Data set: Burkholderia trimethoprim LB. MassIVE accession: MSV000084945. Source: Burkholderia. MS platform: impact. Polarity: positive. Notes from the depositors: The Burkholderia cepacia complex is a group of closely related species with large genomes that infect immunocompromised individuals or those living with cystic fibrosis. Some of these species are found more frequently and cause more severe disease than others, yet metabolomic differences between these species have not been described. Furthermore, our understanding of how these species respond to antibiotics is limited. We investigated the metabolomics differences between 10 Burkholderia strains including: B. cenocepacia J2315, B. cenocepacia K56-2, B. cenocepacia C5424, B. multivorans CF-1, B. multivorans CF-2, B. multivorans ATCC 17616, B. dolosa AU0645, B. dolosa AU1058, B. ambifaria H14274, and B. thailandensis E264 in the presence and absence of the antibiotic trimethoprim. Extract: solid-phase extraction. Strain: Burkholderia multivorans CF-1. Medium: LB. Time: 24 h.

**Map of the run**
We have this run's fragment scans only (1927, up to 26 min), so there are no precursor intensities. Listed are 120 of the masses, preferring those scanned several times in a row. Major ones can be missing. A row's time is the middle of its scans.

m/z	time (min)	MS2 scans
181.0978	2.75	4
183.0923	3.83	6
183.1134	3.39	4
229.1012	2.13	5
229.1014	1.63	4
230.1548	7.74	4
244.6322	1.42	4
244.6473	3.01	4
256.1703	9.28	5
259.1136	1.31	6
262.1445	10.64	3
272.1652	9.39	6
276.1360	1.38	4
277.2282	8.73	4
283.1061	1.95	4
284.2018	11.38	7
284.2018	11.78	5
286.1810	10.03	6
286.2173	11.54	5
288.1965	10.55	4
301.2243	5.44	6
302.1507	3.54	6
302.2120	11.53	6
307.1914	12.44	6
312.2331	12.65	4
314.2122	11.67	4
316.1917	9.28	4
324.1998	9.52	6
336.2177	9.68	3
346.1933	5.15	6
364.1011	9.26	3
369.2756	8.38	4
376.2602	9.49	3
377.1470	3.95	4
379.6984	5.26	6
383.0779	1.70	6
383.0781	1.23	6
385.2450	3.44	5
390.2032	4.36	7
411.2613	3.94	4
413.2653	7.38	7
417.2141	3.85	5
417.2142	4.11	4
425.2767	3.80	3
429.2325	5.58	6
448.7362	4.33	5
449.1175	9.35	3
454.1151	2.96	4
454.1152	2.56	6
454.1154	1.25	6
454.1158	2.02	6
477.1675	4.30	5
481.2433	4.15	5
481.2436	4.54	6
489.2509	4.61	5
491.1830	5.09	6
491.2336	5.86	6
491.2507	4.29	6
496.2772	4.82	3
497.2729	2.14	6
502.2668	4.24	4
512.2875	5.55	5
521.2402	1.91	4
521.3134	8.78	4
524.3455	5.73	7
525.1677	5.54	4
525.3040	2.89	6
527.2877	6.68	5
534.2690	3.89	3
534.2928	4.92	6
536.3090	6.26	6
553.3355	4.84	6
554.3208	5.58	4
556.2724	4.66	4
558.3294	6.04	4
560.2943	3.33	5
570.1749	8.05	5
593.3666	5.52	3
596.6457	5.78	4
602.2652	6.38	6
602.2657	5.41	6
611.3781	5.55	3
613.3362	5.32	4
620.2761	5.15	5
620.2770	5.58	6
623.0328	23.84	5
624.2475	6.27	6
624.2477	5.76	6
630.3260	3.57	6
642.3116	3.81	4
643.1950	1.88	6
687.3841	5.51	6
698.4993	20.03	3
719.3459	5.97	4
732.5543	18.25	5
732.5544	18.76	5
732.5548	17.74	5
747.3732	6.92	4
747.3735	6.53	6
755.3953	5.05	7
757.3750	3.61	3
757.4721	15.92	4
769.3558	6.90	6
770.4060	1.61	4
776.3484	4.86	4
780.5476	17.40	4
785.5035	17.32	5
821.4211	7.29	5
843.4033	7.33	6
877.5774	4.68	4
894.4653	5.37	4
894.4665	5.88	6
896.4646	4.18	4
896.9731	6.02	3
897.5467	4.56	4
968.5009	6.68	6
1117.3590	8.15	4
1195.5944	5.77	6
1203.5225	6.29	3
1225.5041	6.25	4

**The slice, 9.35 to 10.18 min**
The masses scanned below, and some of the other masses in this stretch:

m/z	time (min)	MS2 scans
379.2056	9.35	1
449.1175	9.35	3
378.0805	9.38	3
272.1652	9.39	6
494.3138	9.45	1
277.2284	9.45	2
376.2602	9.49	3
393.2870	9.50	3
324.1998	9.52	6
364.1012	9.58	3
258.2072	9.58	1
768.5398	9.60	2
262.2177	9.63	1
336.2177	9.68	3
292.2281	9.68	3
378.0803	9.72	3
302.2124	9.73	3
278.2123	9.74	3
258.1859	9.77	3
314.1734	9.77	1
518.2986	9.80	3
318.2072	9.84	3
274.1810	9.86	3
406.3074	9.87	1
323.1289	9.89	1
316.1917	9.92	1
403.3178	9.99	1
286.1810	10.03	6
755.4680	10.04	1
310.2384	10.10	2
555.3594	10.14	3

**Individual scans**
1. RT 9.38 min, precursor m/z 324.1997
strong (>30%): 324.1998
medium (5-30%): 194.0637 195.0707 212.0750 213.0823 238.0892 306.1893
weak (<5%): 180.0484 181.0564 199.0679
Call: Ion formula probably C18H30NO2S+. Estimated probability 0.72.
Peak assignments: 324.1998 precursor | 306.1893 C18H28NOS+ loss of H2O | 238.0892 C12H16NO2S+ loss of C6H14 | 213.0823 C10H15NO2S+• | 212.0750 C10H14NO2S+ | 195.0707 C10H13NOS+• | 194.0637 C10H12NOS+ | 181.0564 C9H11NOS+• | 180.0484 C9H10NOS+

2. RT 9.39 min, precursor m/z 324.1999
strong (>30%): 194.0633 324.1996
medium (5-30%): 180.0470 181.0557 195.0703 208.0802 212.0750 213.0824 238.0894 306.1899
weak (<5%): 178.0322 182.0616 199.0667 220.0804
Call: Ion formula probably C18H30NO2S+. Estimated probability 0.72.
Peak assignments: 324.1996 precursor | 306.1899 C18H28NOS+ loss of H2O | 238.0894 C12H16NO2S+ loss of C6H14 | 213.0824 C10H15NO2S+• | 212.0750 C10H14NO2S+ | 208.0802 C11H14NOS+ | 199.0667 C9H13NO2S+• | 194.0633 C10H12NOS+ | 181.0557 C9H11NOS+• | 178.0322 C9H8NOS+

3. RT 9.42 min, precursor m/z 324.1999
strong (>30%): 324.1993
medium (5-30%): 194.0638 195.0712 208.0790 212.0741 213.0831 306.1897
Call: Ion formula probably C18H30NO2S+. Estimated probability 0.51.
Peak assignments: 324.1993 precursor | 306.1897 C18H28NOS+ loss of H2O | 213.0831 C10H15NO2S+• | 212.0741 C10H14NO2S+ | 208.0790 C11H14NOS+ | 195.0712 C10H13NOS+• | 194.0638 C10H12NOS+

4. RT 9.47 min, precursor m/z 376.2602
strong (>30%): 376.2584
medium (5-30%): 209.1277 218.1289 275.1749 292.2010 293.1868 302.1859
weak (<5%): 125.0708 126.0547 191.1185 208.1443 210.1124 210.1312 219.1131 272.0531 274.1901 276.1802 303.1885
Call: Ion formula C21H34N3O3+; adduct and structure open.

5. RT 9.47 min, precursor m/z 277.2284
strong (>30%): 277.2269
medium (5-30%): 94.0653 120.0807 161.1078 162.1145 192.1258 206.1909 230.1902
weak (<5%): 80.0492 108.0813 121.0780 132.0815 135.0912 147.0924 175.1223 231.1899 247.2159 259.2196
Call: Ion formula probably C17H29N2O+. Estimated probability 0.82.
Peak assignments: 277.2269 precursor | 230.1902 C16H24N+ loss of CH5NO | 206.1909 C14H24N+ loss of C3H5NO | 192.1258 C11H16N2O+• | 162.1145 C10H14N2+• | 161.1078 C10H13N2+ | 147.0924 C9H11N2+ | 135.0912 C8H11N2+ | 132.0815 C9H10N+ | 120.0807 C8H10N+ | 108.0813 C7H10N+ | 94.0653 C6H8N+ | 80.0492 C5H6N+

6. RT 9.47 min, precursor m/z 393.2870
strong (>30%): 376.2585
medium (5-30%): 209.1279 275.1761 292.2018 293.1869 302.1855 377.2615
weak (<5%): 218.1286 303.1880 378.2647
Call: Ion formula C21H37N4O3+; adduct and structure open.

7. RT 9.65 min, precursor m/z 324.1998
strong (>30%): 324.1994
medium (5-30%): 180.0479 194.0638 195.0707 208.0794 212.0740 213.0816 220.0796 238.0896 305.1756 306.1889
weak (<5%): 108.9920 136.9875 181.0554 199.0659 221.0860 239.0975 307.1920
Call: Ion formula probably C18H30NO2S+. Estimated probability 0.72.
Peak assignments: 324.1994 precursor | 306.1889 C18H28NOS+ loss of H2O | 239.0975 C12H17NO2S+• | 238.0896 C12H16NO2S+ loss of C6H14 | 213.0816 C10H15NO2S+• | 212.0740 C10H14NO2S+ | 208.0794 C11H14NOS+ | 199.0659 C9H13NO2S+• | 195.0707 C10H13NOS+• | 194.0638 C10H12NOS+ | 181.0554 C9H11NOS+• | 180.0479 C9H10NOS+

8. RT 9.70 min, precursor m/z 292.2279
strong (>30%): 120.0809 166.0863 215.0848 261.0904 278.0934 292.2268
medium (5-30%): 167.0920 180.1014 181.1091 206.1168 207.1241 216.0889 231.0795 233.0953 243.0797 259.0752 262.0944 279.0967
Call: Ion formula C18H30NO2+; adduct and structure open.

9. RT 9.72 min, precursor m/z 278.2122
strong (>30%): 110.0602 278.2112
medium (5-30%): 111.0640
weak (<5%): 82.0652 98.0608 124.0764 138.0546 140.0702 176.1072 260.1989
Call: Ion formula C17H28NO2+; adduct and structure open. Estimated probability 0.99.
Structure candidates for C17H27NO2 [M+H]+, most likely first: N-(4-hydroxyphenyl)undecanamide, CCCCCCCCCCC(=O)Nc1ccc(O)cc1: 0.15 | none of these: 0.85
Peak assignments: 278.2112 precursor | 110.0602 C6H8NO+

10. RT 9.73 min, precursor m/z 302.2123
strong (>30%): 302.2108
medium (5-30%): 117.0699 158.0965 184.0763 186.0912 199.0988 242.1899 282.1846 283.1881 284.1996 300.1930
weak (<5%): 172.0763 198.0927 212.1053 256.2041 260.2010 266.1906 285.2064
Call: Losses from the precursor: 2 H2O to 266.1906, C2H2O to 260.2010, C2H4O2 to 242.1899. Small ions: 158.0965 C11H12N+, 117.0699 C9H9+.

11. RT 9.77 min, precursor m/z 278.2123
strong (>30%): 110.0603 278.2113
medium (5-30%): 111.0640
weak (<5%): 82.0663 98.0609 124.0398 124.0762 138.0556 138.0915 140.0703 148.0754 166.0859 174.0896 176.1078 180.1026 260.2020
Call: Ion formula C17H28NO2+; adduct and structure open. Estimated probability 0.99.
Structure candidates for C17H27NO2 [M+H]+, most likely first: N-(4-hydroxyphenyl)undecanamide, CCCCCCCCCCC(=O)Nc1ccc(O)cc1: 0.15 | none of these: 0.85
Peak assignments: 278.2113 precursor | 138.0556 C7H8NO2+ | 110.0603 C6H8NO+

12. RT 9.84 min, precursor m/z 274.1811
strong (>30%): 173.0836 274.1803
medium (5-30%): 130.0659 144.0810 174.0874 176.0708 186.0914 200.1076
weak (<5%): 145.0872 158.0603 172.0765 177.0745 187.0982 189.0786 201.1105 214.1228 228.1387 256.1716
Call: C17H24NO2+; most likely C17H23NO2 as [M+H]+. No structure assigned. Estimated probability 0.99. Likely class: Quinolines and derivatives.
Structure candidates for C17H23NO2 [M+H]+, most likely first: CCCCCCCc1c(C)c(O)c2ccccc2[n+]1[O-] (in silico): 0.13 | 3-heptyl-1-hydroxy-2-methylquinolin-4-one, CCCCCCCc1c(C)n(O)c2ccccc2c1=O: 0.07 | 2-n-octyl-4-hydroxyquinoline N-oxide, CCCCCCCCc1cc(O)c2ccccc2[n+]1[O-]: 0.06 | none of these: 0.74
Peak assignments: 274.1803 precursor | 200.1076 C13H14NO+ loss of C4H10O | 186.0914 C12H12NO+ loss of C5H12O | 176.0708 C10H10NO2+ loss of C7H14 | 173.0836 C11H11NO+• | 172.0765 C11H10NO+ | 158.0603 C10H8NO+ | 144.0810 C10H10N+ | 130.0659 C9H8N+

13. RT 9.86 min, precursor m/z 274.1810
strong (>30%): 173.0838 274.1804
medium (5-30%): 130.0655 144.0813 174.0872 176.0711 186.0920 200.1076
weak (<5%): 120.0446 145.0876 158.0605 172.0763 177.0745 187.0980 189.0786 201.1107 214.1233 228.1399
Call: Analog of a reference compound (CCCCCCCCCc1c(C)c(O)c2ccccc2[n+]1[O-]); mass difference -28.0313, -C2H4. That gives C17H23NO2 ([M+H]+). Treat the relationship as a lead only.
Peak assignments: 274.1804 precursor | 214.1233 C14H16NO+ loss of C3H8O | 200.1076 C13H14NO+ loss of C4H10O | 186.0920 C12H12NO+ loss of C5H12O | 176.0711 C10H10NO2+ loss of C7H14 | 173.0838 C11H11NO+• | 172.0763 C11H10NO+ | 158.0605 C10H8NO+ | 144.0813 C10H10N+ | 130.0655 C9H8N+ | 120.0446 C7H6NO+

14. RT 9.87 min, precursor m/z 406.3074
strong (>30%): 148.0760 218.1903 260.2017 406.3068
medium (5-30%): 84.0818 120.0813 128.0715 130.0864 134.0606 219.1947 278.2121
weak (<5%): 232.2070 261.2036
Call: Ion formula probably C23H40N3O3+. Estimated probability 0.66.
Peak assignments: 406.3068 precursor | 278.2121 C17H28NO2+ | 260.2017 C17H26NO+ | 232.2070 C16H26N+ | 218.1903 C15H24N+ | 148.0760 C9H10NO+ | 134.0606 C8H8NO+ | 130.0864 C6H12NO2+ | 128.0715 C6H10NO2+ | 120.0813 C8H10N+ | 84.0818 C5H10N+

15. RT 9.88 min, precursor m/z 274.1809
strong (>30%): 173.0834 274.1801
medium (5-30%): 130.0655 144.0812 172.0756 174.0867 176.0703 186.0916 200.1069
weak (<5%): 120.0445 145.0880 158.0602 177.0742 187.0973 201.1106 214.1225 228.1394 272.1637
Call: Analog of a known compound (CCCCCCCCCc1c(C)c(O)c2ccccc2[n+]1[O-]); mass difference -28.0313, -C2H4. Formula C17H23NO2, [M+H]+. The scaffold is a hypothesis.
Peak assignments: 274.1801 precursor | 228.1394 C15H18NO+ loss of C2H6O | 214.1225 C14H16NO+ loss of C3H8O | 200.1069 C13H14NO+ loss of C4H10O | 186.0916 C12H12NO+ loss of C5H12O | 176.0703 C10H10NO2+ loss of C7H14 | 173.0834 C11H11NO+• | 172.0756 C11H10NO+ | 158.0602 C10H8NO+ | 144.0812 C10H10N+ | 130.0655 C9H8N+ | 120.0445 C7H6NO+

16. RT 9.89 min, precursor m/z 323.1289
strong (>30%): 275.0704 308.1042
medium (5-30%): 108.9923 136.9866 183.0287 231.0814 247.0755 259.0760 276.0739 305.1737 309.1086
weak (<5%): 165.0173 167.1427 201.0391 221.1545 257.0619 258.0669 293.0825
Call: C20H19O4+; most likely C20H18O4 as [M+H]+. No structure assigned. Estimated probability 0.98.
Structure candidates for C20H18O4 [M+H]+, most likely first: 4''-Deoxyterphenyllin, COc1cc(-c2ccccc2)c(OC)c(O)c1-c1ccc(O)cc1: 0.09 | 2,5-dimethoxy-3,6-diphenylbenzene-1,4-diol, COc1c(O)c(-c2ccccc2)c(OC)c(O)c1-c1ccccc1: 0.09 | 4,6-dimethoxy-2,5-diphenylbenzene-1,3-diol, COc1c(O)c(-c2ccccc2)c(O)c(OC)c1-c1ccccc1: 0.07 | 3-(4-hydroxyphenyl)-2,5-dimethoxy-6-phenylphenol, COc1cc(-c2ccc(O)cc2)c(OC)c(O)c1-c1ccccc1: 0.06 | none of these: 0.69
Peak assignments: 308.1042 C19H16O4+• | 275.0704 C18H11O3+ | 259.0760 C18H11O2+ | 247.0755 C17H11O2+ loss of C3H8O2 | 231.0814 C17H11O+ loss of C3H8O3

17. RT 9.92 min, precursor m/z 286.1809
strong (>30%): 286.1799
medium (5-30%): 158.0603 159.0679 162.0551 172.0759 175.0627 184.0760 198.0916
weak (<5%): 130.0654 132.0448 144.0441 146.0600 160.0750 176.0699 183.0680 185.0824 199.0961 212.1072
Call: [M+H]+ of C18H23NO2; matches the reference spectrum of CCCCCC=CCc1c(C)c(O)c2ccccc2[n+]1[O-].
Peak assignments: 286.1799 precursor | 212.1072 C14H14NO+ loss of C4H10O | 198.0916 C13H12NO+ loss of C5H12O | 184.0760 C12H10NO+ | 183.0680 C12H9NO+• | 175.0627 C10H9NO2+• | 172.0759 C11H10NO+ | 162.0551 C9H8NO2+ | 159.0679 C10H9NO+• | 158.0603 C10H8NO+ | 146.0600 C9H8NO+ | 144.0441 C9H6NO+ | 132.0448 C8H6NO+ | 130.0654 C9H8N+

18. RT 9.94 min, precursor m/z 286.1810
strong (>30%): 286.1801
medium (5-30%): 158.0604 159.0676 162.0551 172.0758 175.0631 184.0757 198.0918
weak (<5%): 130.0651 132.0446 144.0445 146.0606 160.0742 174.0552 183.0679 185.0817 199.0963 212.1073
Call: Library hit: CCCCCC=CCc1c(C)c(O)c2ccccc2[n+]1[O-]; C18H23NO2; [M+H]+.
Peak assignments: 286.1801 precursor | 212.1073 C14H14NO+ loss of C4H10O | 198.0918 C13H12NO+ loss of C5H12O | 184.0757 C12H10NO+ | 183.0679 C12H9NO+• | 175.0631 C10H9NO2+• | 174.0552 C10H8NO2+ from *c1c(C)c(O)c2ccccc2[n+]1[O-] | 172.0758 C11H10NO+ | 162.0551 C9H8NO2+ | 159.0676 C10H9NO+• | 158.0604 C10H8NO+ | 146.0606 C9H8NO+ | 144.0445 C9H6NO+ | 132.0446 C8H6NO+ | 130.0651 C9H8N+

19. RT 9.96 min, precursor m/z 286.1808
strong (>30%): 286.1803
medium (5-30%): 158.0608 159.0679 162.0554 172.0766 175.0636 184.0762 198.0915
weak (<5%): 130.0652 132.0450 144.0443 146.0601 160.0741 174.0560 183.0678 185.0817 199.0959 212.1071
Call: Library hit: CCCCCC=CCc1c(C)c(O)c2ccccc2[n+]1[O-]; C18H23NO2; [M+H]+.
Peak assignments: 286.1803 precursor | 212.1071 C14H14NO+ loss of C4H10O | 198.0915 C13H12NO+ loss of C5H12O | 184.0762 C12H10NO+ | 183.0678 C12H9NO+• | 175.0636 C10H9NO2+• | 174.0560 C10H8NO2+ from *c1c(C)c(O)c2ccccc2[n+]1[O-] | 172.0766 C11H10NO+ | 162.0554 C9H8NO2+ | 159.0679 C10H9NO+• | 158.0608 C10H8NO+ | 146.0601 C9H8NO+ | 144.0443 C9H6NO+ | 132.0450 C8H6NO+ | 130.0652 C9H8N+

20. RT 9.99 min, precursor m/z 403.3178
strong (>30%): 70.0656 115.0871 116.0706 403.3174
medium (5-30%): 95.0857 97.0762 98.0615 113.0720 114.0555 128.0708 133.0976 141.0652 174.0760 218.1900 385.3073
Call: C21H43N2O5+; most likely C21H42N2O5 as [M+H]+. No structure assigned. Estimated probability 0.99. Likely class: Carboxylic acids and derivatives.
Structure candidates for C21H42N2O5 [M+H]+, most likely first: CCCCCCCCCCCCCC(O)C(O)C(=O)NC(CCCN)C(=O)O (in silico): 0.13 | NCCCC(NC(=O)CC(O)CCCCCCCCCCCCCO)C(=O)O (in silico): 0.07 | none of these: 0.80
Peak assignments: 403.3174 precursor | 385.3073 C21H41N2O4+ loss of H2O | 218.1900 C15H24N+ | 174.0760 C7H12NO4+ | 141.0652 C6H9N2O2+ | 133.0976 C5H13N2O2+ | 128.0708 C6H10NO2+ | 116.0706 C5H10NO2+ | 115.0871 C5H11N2O+ | 114.0555 C5H8NO2+ | 113.0720 C5H9N2O+ | 97.0762 C5H9N2+ | 95.0857 C7H11+ | 70.0656 C4H8N+

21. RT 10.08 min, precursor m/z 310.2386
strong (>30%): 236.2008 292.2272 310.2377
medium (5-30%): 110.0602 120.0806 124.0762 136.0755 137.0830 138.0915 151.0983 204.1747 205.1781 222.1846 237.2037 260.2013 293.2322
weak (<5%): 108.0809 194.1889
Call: Ion formula C18H32NO3+; adduct and structure open. Estimated probability 0.99.
Peak assignments: 310.2377 precursor | 292.2272 C18H30NO2+ loss of H2O | 260.2013 C17H26NO+ | 236.2008 C15H26NO+ loss of C3H6O2 | 204.1747 C14H22N+ | 138.0915 C8H12NO+ | 137.0830 C8H11NO+• | 136.0755 C8H10NO+ | 124.0762 C7H10NO+ | 120.0806 C8H10N+ | 110.0602 C6H8NO+ | 108.0809 C7H10N+

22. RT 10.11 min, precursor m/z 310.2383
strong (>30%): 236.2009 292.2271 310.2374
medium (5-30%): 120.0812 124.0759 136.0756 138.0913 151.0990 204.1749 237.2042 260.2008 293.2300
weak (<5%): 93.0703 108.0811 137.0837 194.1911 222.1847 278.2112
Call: Ion formula C18H32NO3+; adduct and structure open. Estimated probability 0.99.
Peak assignments: 310.2374 precursor | 292.2271 C18H30NO2+ loss of H2O | 278.2112 C17H28NO2+ loss of CH4O | 260.2008 C17H26NO+ | 236.2009 C15H26NO+ loss of C3H6O2 | 222.1847 C14H24NO+ loss of C4H8O2 | 204.1749 C14H22N+ | 194.1911 C13H24N+ | 138.0913 C8H12NO+ | 136.0756 C8H10NO+ | 124.0759 C7H10NO+ | 120.0812 C8H10N+ | 108.0811 C7H10N+

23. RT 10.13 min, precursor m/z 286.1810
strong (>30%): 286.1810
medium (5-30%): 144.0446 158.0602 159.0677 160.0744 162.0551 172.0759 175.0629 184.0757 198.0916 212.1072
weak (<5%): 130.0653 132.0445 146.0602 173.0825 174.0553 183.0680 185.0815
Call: Level 2: C18H23NO2 | [M+H]+ | CCCCCC=CCc1c(C)c(O)c2ccccc2[n+]1[O-].
Peak assignments: 286.1810 precursor | 212.1072 C14H14NO+ loss of C4H10O | 198.0916 C13H12NO+ loss of C5H12O | 184.0757 C12H10NO+ | 183.0680 C12H9NO+• | 175.0629 C10H9NO2+• | 174.0553 C10H8NO2+ from *c1c(C)c(O)c2ccccc2[n+]1[O-] | 172.0759 C11H10NO+ | 162.0551 C9H8NO2+ | 159.0677 C10H9NO+• | 158.0602 C10H8NO+ | 146.0602 C9H8NO+ | 144.0446 C9H6NO+ | 132.0445 C8H6NO+ | 130.0653 C9H8N+

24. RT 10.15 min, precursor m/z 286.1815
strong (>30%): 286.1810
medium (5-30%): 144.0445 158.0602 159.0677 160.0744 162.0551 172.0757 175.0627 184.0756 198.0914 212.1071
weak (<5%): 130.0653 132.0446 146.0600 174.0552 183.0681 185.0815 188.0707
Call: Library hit: [O-][n+]1c(CC=CCCCCC)c(C)c(O)c2ccccc21; C18H23NO2; [M+H]+.
Peak assignments: 286.1810 precursor | 212.1071 C14H14NO+ loss of C4H10O | 198.0914 C13H12NO+ loss of C5H12O | 188.0707 C11H10NO2+ from *Cc1c(C)c(O)c2ccccc2[n+]1[O-] | 184.0756 C12H10NO+ | 183.0681 C12H9NO+• | 175.0627 C10H9NO2+• | 174.0552 C10H8NO2+ from *c1c(C)c(O)c2ccccc2[n+]1[O-] | 172.0757 C11H10NO+ | 162.0551 C9H8NO2+ | 159.0677 C10H9NO+• | 158.0602 C10H8NO+ | 146.0600 C9H8NO+ | 144.0445 C9H6NO+ | 132.0446 C8H6NO+ | 130.0653 C9H8N+

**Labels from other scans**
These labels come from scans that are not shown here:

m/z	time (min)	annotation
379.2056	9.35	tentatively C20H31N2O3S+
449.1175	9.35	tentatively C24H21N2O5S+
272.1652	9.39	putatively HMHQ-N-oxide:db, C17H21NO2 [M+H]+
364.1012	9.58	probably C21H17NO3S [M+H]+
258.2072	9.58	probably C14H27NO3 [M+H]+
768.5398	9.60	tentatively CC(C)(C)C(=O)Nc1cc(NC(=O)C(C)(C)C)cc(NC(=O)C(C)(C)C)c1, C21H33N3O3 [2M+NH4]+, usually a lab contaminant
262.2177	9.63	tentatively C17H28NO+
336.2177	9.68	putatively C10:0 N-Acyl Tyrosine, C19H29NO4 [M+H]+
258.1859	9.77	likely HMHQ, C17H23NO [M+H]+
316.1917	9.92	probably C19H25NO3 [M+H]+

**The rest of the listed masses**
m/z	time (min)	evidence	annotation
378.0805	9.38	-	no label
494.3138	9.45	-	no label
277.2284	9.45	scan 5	tentatively C17H29N2O+
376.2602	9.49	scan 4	probably C21H34N3O3+
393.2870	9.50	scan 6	probably C21H37N4O3+
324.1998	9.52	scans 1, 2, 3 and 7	tentatively C18H30NO2S+
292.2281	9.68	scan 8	probably C18H30NO2+
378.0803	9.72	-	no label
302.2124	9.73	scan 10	no label
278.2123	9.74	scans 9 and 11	C17H28NO2+
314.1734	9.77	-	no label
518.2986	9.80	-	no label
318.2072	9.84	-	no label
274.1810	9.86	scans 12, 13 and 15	probably C17H23NO2 [M+H]+
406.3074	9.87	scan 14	tentatively C23H40N3O3+
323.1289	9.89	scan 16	probably C20H18O4 [M+H]+
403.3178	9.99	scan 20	probably C21H42N2O5 [M+H]+
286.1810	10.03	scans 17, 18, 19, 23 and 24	putatively CCCCCC=CCc1c(C)c(O)c2ccccc2[n+]1[O-], C18H23NO2 [M+H]+
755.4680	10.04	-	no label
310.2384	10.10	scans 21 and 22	C18H32NO3+
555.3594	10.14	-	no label